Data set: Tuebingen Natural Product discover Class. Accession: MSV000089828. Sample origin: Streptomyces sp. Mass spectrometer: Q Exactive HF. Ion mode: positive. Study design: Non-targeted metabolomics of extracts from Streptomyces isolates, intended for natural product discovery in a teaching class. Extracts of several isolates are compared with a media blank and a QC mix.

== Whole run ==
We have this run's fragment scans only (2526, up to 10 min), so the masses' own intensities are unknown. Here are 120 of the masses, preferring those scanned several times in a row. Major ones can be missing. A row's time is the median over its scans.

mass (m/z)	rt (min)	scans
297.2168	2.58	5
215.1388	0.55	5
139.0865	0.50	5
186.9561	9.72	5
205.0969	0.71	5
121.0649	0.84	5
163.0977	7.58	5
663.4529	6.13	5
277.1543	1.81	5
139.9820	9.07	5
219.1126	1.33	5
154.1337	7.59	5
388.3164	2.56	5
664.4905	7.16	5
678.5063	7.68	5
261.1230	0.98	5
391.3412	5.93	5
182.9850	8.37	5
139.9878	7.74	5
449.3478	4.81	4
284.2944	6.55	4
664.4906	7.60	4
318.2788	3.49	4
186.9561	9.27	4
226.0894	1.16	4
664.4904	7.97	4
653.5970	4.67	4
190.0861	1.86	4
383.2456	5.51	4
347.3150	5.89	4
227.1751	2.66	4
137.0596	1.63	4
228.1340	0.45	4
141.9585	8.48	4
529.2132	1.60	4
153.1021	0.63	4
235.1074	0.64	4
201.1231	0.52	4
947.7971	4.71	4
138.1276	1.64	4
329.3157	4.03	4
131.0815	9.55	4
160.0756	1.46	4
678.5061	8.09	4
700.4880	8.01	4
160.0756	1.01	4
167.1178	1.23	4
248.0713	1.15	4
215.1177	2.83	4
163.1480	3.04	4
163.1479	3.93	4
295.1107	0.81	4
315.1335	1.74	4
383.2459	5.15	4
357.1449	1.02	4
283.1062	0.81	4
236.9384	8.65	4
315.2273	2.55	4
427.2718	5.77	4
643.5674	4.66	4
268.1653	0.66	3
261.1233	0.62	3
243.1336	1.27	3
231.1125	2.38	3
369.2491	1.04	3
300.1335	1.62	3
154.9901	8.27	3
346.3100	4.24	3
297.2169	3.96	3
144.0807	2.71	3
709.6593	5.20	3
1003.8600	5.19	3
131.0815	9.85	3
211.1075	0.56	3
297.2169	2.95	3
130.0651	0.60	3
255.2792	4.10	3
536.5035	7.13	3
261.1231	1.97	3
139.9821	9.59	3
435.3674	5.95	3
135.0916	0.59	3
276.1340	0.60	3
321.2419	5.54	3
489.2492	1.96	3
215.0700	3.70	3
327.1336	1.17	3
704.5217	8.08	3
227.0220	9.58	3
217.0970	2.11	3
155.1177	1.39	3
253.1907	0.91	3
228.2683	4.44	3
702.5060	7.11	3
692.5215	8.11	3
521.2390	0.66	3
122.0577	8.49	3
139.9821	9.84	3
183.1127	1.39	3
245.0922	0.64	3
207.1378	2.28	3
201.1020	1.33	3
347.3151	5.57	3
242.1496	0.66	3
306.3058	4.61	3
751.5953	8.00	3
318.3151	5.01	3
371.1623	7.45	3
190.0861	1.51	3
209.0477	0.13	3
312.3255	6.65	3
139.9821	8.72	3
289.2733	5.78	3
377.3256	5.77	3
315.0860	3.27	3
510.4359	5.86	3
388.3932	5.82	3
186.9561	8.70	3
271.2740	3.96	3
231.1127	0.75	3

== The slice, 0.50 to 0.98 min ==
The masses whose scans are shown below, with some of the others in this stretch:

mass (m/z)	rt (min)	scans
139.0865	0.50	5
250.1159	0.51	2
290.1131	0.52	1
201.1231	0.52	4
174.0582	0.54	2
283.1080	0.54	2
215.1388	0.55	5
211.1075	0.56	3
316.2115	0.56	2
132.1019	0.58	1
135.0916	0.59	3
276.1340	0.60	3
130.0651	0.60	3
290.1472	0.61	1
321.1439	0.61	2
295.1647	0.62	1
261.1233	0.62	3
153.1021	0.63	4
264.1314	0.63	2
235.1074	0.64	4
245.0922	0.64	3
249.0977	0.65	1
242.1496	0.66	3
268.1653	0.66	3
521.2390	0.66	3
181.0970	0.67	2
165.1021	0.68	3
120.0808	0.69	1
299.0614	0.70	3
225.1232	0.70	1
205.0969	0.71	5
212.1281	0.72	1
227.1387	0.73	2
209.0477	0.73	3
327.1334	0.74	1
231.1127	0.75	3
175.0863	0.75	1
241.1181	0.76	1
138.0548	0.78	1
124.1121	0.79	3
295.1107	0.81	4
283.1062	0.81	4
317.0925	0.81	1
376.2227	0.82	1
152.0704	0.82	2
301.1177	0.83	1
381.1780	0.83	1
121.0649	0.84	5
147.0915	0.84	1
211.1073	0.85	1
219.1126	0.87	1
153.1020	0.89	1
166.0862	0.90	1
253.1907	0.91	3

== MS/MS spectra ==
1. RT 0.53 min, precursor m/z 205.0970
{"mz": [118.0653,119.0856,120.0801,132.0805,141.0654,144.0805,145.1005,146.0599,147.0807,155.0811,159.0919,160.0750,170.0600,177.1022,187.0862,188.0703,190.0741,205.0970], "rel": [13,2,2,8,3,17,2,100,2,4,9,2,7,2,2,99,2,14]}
Putatively Tryptophan (C11H12N2O2, [M+H]+): NC(Cc1c[nH]c2ccccc12)C(=O)O The isomer O=C(O)CNCc1c[nH]c2ccccc12 fits about as well. Compound class: Organoheterocyclic compounds > Indoles and derivatives.
Annotated peaks: m/z 205.0970 precursor; m/z 188.0703 C11H10NO2+ loss of NH3; m/z 170.0600 C11H8NO+ loss of H2O + NH3; m/z 160.0750 C10H10NO+ loss of CH3NO; m/z 159.0919 C10H11N2+ loss of CH2O2; m/z 146.0599 C9H8NO+ loss of C2H5NO; m/z 144.0805 C10H10N+ loss of CH3NO2; m/z 132.0805 C9H10N+ loss of C2H3NO2; m/z 118.0653 C8H8N+ loss of C3H5NO2

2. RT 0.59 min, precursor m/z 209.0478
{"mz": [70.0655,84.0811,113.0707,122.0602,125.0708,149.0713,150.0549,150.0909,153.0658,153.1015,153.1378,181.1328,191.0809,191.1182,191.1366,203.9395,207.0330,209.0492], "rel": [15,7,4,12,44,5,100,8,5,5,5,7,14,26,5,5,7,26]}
Likely inorganic or metal-containing ion. A better scan would help confirm this. (p = 0.78)

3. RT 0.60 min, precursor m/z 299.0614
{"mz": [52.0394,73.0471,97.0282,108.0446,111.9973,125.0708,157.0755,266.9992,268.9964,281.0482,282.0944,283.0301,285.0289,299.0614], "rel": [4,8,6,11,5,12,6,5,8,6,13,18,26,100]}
By mass alone: 97.0282 C5H5O2+.

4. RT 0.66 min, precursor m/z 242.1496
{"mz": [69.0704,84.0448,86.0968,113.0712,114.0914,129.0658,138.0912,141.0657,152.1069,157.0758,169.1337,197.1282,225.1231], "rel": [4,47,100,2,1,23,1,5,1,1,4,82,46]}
Tentatively CC(C)CC1NC(=O)C(CCC(N)=O)NC1=O or a related isomer (C11H19N3O3, [M+H]+). (p = 0.64). Likely class: Carboxylic acids and derivatives.
Annotated peaks: m/z 225.1231 C11H17N2O3+ loss of NH3; m/z 197.1282 C10H17N2O2+ loss of CH3NO; m/z 141.0657 C6H9N2O2+; m/z 129.0658 C5H9N2O2+; m/z 86.0968 C5H12N+; m/z 84.0448 C4H6NO+; m/z 69.0704 C5H9+

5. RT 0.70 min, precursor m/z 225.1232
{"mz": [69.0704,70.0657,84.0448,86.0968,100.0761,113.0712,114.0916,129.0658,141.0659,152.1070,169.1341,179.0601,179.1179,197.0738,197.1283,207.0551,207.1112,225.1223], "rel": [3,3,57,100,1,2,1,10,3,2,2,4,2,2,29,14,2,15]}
Comes out with scan 4, and the two masses fit one molecule, C11H19N3O3, as [M+H]+ there and [M+H-NH3]+ here. The ion is then C11H17N2O3+.
Annotated peaks: m/z 225.1223 precursor; m/z 197.1283 C10H17N2O2+ loss of CO; m/z 129.0658 C5H9N2O2+ loss of C6H8O; m/z 86.0968 C5H12N+; m/z 84.0448 C4H6NO+

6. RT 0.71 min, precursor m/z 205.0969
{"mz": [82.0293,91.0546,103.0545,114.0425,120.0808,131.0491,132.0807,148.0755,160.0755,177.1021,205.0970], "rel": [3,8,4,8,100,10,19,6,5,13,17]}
Tentatively O=C1CNC(=O)C(Cc2ccccc2)N1 or a related isomer (C11H12N2O2, [M+H]+). (p = 0.58). Likely class: Carboxylic acids and derivatives.
Annotated peaks: m/z 205.0970 precursor; m/z 177.1021 C10H13N2O+ loss of CO; m/z 160.0755 C10H10NO+ loss of CH3NO; m/z 148.0755 C9H10NO+ loss of C2H3NO; m/z 132.0807 C9H10N+ loss of C2H3NO2; m/z 131.0491 C9H7O+ loss of C2H6N2O; m/z 120.0808 C8H10N+ loss of C3H3NO2; m/z 91.0546 C7H7+

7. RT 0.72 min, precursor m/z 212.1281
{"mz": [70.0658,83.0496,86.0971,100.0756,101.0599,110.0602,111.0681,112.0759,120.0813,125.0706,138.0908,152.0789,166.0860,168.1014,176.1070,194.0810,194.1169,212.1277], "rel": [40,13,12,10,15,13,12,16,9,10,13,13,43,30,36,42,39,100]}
Likely formula C11H17NO3 ([M+H]+, ion C11H18NO3+). (p = 0.84).
Annotated peaks: m/z 212.1277 precursor; m/z 194.1169 C11H16NO2+ loss of H2O; m/z 176.1070 C11H14NO+ loss of 2 H2O; m/z 168.1014 C9H14NO2+ loss of C2H4O; m/z 166.0860 C9H12NO2+ loss of C2H6O; m/z 138.0908 C8H12NO+ loss of C3H6O2; m/z 120.0813 C8H10N+ loss of C3H8O3; m/z 112.0759 C6H10NO+; m/z 110.0602 C6H8NO+; m/z 101.0599 C5H9O2+; m/z 100.0756 C5H10NO+; m/z 86.0971 C5H12N+; m/z 83.0496 C5H7O+; m/z 70.0658 C4H8N+

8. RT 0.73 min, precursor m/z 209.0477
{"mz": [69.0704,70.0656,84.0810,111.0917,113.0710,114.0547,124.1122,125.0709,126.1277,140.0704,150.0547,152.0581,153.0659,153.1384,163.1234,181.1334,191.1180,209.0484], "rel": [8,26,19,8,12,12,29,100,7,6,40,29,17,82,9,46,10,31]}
By mass alone: 70.0656 C4H8N+, 69.0704 C5H9+. Possible markers: 70.0656 (proline immonium).

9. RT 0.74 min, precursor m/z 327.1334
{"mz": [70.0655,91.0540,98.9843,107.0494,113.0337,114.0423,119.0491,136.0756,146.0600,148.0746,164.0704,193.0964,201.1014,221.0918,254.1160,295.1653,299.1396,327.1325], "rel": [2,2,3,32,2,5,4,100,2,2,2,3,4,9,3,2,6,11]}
Likely O=C1NC(Cc2ccc(O)cc2)C(=O)NC1Cc1ccc(O)cc1 or a close isomer (C18H18N2O4, [M+H]+). (p = 0.78). Likely class: Carboxylic acids and derivatives.
Annotated peaks: m/z 327.1325 precursor; m/z 299.1396 C17H19N2O3+ loss of CO; m/z 221.0918 C11H13N2O3+; m/z 201.1014 C12H13N2O+; m/z 136.0756 C8H10NO+; m/z 107.0494 C7H7O+

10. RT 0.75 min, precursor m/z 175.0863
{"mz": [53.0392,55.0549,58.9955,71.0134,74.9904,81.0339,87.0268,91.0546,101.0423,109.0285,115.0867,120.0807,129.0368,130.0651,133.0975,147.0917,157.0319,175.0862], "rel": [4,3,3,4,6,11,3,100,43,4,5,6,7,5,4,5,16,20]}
Likely formula C10H10N2O ([M+H]+, ion C10H11N2O+). (p = 0.81).
Annotated peaks: m/z 175.0862 precursor; m/z 147.0917 C9H11N2+ loss of CO; m/z 130.0651 C9H8N+ loss of CH3NO; m/z 120.0807 C8H10N+ loss of C2HNO; m/z 91.0546 C7H7+ loss of C3H4N2O; m/z 81.0339 C5H5O+ loss of C5H6N2

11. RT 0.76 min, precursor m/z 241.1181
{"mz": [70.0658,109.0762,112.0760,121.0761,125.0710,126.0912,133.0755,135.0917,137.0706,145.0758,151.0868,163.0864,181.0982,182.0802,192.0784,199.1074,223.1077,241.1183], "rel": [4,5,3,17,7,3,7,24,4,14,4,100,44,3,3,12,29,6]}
Likely formula C11H16N2O4 ([M+H]+, ion C11H17N2O4+). (p = 0.88).
Annotated peaks: m/z 241.1183 precursor; m/z 223.1077 C11H15N2O3+ loss of H2O; m/z 199.1074 C9H15N2O3+ loss of C2H2O; m/z 181.0982 C9H13N2O2+ loss of C2H4O2; m/z 163.0864 C9H11N2O+ loss of C2H6O3; m/z 151.0868 C8H11N2O+ loss of C3H6O3; m/z 145.0758 C9H9N2+; m/z 135.0917 C8H11N2+; m/z 133.0755 C8H9N2+; m/z 125.0710 C6H9N2O+; m/z 121.0761 C7H9N2+; m/z 109.0762 C6H9N2+; m/z 70.0658 C4H8N+

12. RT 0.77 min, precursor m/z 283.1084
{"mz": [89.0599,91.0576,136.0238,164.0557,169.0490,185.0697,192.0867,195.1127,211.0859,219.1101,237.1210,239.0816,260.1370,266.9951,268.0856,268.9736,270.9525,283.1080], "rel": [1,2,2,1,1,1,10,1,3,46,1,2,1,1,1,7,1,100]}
Likely formula C11H20N2O3S ([M+Na]+, ion C11H20N2NaO3S+). (p = 0.89). Likely class: Carboxylic acids and derivatives. This ion alone may not settle the call.
Annotated peaks: m/z 283.1080 precursor; m/z 219.1101 C10H16N2NaO2+ loss of CH4OS

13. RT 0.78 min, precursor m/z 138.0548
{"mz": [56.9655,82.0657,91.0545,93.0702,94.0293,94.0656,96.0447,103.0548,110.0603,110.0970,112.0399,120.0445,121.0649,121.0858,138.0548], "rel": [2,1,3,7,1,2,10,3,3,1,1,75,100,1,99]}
Ion formula C7H8NO2+; adduct and structure open.

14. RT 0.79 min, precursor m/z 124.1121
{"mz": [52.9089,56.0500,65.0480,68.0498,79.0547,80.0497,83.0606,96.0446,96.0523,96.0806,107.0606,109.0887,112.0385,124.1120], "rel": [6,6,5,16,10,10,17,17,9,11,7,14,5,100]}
Best ion formula, uncertain: C8H14N+. (p = 0.58).
Annotated peaks: m/z 124.1120 precursor; m/z 96.0806 C6H10N+ loss of C2H4; m/z 80.0497 C5H6N+ loss of C3H8; m/z 79.0547 C6H7+ loss of C2H7N; m/z 68.0498 C4H6N+ loss of C4H8; m/z 56.0500 C3H6N+ loss of C5H8

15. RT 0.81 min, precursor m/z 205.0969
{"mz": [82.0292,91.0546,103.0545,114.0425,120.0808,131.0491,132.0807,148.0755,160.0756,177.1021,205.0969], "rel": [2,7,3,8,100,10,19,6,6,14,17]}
Tentatively O=C1CNC(=O)C(Cc2ccccc2)N1 or a related isomer (C11H12N2O2, [M+H]+). (p = 0.58). Likely class: Carboxylic acids and derivatives.
Annotated peaks: m/z 205.0969 precursor; m/z 177.1021 C10H13N2O+ loss of CO; m/z 160.0756 C10H10NO+ loss of CH3NO; m/z 148.0755 C9H10NO+ loss of C2H3NO; m/z 132.0807 C9H10N+ loss of C2H3NO2; m/z 131.0491 C9H7O+ loss of C2H6N2O; m/z 120.0808 C8H10N+ loss of C3H3NO2; m/z 91.0546 C7H7+

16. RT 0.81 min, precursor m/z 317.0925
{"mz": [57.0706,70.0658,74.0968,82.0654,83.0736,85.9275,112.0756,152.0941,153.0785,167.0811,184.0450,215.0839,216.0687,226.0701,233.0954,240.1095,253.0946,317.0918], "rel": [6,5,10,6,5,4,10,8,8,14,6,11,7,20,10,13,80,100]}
Likely formula C14H18N2O3S ([M+Na]+, ion C14H18N2NaO3S+). (p = 0.89). Likely class: Carboxylic acids and derivatives. This ion alone may not settle the call.
Annotated peaks: m/z 317.0918 precursor; m/z 253.0946 C13H14N2NaO2+ loss of CH4OS; m/z 216.0687 C9H14NO3S+; m/z 167.0811 C8H11N2O2+; m/z 153.0785 C8H11NO2+•; m/z 112.0756 C6H10NO+; m/z 82.0654 C5H8N+; m/z 74.0968 C4H12N+; m/z 70.0658 C4H8N+; m/z 57.0706 C4H9+

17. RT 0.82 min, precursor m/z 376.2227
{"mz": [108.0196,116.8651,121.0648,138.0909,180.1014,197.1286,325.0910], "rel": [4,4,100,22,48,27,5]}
Likely formula C20H29N3O4 ([M+H]+, ion C20H30N3O4+). (p = 0.74).
Annotated peaks: m/z 197.1286 C10H17N2O2+; m/z 180.1014 C10H14NO2+; m/z 138.0909 C8H12NO+; m/z 121.0648 C8H9O+

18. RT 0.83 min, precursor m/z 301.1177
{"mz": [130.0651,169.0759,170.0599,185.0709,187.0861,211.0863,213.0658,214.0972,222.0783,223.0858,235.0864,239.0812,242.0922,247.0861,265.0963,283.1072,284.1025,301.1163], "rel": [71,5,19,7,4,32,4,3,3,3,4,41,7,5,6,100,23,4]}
Likely metal adduct ion. (p = 0.53)

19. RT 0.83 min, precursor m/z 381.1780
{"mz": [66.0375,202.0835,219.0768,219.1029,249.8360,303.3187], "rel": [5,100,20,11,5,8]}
Best ion formula, uncertain: C20H26N2NaO4+. (p = 0.74).
Annotated peaks: m/z 219.1029 C14H14NNa+•; m/z 219.0768 C11H11N2O3+; m/z 202.0835 C10H13NNaO2+

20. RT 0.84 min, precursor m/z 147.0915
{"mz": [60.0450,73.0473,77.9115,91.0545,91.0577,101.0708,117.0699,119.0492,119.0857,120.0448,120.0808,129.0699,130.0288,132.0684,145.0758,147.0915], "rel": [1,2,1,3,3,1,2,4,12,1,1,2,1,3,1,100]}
Likely formula C9H10N2 ([M+H]+, ion C9H11N2+).

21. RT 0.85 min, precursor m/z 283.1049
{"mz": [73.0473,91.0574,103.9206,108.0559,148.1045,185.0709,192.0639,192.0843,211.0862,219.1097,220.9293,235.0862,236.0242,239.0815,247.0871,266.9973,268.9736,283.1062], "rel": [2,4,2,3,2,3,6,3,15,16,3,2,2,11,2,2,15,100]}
Best ion formula, uncertain: C14H16N2NaO3+.

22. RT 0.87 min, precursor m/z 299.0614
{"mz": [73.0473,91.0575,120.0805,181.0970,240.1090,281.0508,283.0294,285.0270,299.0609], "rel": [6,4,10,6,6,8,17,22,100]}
Likely metal adduct ion. (p = 0.52)

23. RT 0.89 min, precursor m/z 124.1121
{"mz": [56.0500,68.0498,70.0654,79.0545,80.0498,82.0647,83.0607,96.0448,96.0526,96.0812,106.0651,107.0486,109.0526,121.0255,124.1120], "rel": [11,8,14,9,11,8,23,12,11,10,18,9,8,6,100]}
Best ion formula, uncertain: C8H14N+.

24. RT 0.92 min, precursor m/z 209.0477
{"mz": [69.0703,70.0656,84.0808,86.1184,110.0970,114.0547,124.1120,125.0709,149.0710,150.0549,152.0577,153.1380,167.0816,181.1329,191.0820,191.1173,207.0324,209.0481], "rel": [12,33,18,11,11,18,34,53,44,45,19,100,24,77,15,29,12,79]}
Likely inorganic or metal-containing ion. A better scan would help confirm this. (p = 0.78)

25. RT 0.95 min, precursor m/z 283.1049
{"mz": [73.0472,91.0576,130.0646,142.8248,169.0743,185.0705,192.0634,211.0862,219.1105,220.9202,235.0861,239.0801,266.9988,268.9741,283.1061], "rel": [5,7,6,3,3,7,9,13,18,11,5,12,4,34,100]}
Best ion formula, uncertain: C14H16N2NaO3+.

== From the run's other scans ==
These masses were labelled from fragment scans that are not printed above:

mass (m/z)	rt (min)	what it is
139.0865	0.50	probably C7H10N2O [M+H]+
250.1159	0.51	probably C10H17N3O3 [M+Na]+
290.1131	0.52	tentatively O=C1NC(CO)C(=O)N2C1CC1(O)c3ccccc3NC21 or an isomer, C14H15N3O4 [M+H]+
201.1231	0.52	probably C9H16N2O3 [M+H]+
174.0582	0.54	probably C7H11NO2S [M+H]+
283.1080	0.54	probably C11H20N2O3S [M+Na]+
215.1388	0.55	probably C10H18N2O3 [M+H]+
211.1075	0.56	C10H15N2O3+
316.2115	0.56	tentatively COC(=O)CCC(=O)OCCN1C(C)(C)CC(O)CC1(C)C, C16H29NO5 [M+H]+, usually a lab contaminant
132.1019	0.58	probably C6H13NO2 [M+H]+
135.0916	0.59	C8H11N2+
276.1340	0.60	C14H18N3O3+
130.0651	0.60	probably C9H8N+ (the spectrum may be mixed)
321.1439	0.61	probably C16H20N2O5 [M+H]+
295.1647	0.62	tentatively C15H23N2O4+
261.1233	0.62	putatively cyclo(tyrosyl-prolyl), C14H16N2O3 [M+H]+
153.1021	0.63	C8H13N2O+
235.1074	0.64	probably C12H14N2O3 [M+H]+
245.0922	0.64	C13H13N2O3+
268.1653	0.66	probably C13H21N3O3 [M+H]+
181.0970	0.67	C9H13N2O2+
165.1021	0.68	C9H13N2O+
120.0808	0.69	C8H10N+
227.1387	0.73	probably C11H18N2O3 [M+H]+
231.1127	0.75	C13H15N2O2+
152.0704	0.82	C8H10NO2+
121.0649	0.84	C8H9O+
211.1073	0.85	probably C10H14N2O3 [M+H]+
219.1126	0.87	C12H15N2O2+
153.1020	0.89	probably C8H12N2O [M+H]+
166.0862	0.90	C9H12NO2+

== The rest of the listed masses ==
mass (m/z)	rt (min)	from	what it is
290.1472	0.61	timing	probably [M+Na]+ of the molecule that gives 268.1653 (C13H21N3O3)
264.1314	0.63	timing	probably [M+Na]+ of the molecule that gives 242.1496 (tentatively CC(C)CC1NC(=O)C(CCC(N)=O)NC1=O or an isomer)
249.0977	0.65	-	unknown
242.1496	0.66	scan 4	tentatively CC(C)CC1NC(=O)C(CCC(N)=O)NC1=O or an isomer, C11H19N3O3 [M+H]+
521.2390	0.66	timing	probably [2M+H]+ of the molecule that gives 261.1233 (putatively cyclo(tyrosyl-prolyl))
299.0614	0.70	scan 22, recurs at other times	probably a metal adduct ion (perhaps background, or a peak's tail)
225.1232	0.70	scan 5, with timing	probably [M+H-NH3]+ of the molecule that gives 242.1496 (tentatively CC(C)CC1NC(=O)C(CCC(N)=O)NC1=O or an isomer)
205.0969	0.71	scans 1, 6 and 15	putatively Tryptophan or an isomer, C11H12N2O2 [M+H]+
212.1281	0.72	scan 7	probably C11H17NO3 [M+H]+
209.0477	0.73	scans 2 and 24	probably an inorganic or metal-containing ion
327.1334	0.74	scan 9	likely O=C1NC(Cc2ccc(O)cc2)C(=O)NC1Cc1ccc(O)cc1 or an isomer, C18H18N2O4 [M+H]+
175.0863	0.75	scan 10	probably C10H10N2O [M+H]+
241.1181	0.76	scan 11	probably C11H16N2O4 [M+H]+
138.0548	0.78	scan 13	probably C7H8NO2+
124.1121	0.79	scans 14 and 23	tentatively C8H14N+
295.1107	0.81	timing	probably [M+H]+ of the molecule that gives 317.0925 (C14H18N2O3S)
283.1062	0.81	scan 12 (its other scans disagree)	probably C11H20N2O3S [M+Na]+
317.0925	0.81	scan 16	probably C14H18N2O3S [M+Na]+
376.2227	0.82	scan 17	probably C20H29N3O4 [M+H]+
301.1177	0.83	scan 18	probably a metal adduct ion
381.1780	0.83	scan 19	tentatively C20H26N2NaO4+
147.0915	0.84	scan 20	probably C9H10N2 [M+H]+
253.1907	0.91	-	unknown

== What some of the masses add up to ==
- At 0.62 min, 2 masses probably come from one molecule, putatively cyclo(tyrosyl-prolyl) (C14H16N2O3): 261.1233 [M+H]+ and 521.2390 [2M+H]+.
- At 0.66 min, 3 masses probably come from one molecule, tentatively CC(C)CC1NC(=O)C(CCC(N)=O)NC1=O or an isomer (C11H19N3O3): 242.1496 [M+H]+, 264.1314 [M+Na]+ and 225.1232 [M+H-NH3]+.
- At 0.66 min, 2 masses probably come from one molecule, C13H21N3O3: 268.1653 [M+H]+ and 290.1472 [M+Na]+.
- At 0.81 min, 2 masses probably come from one molecule, C14H18N2O3S: 317.0925 [M+Na]+ and 295.1107 [M+H]+.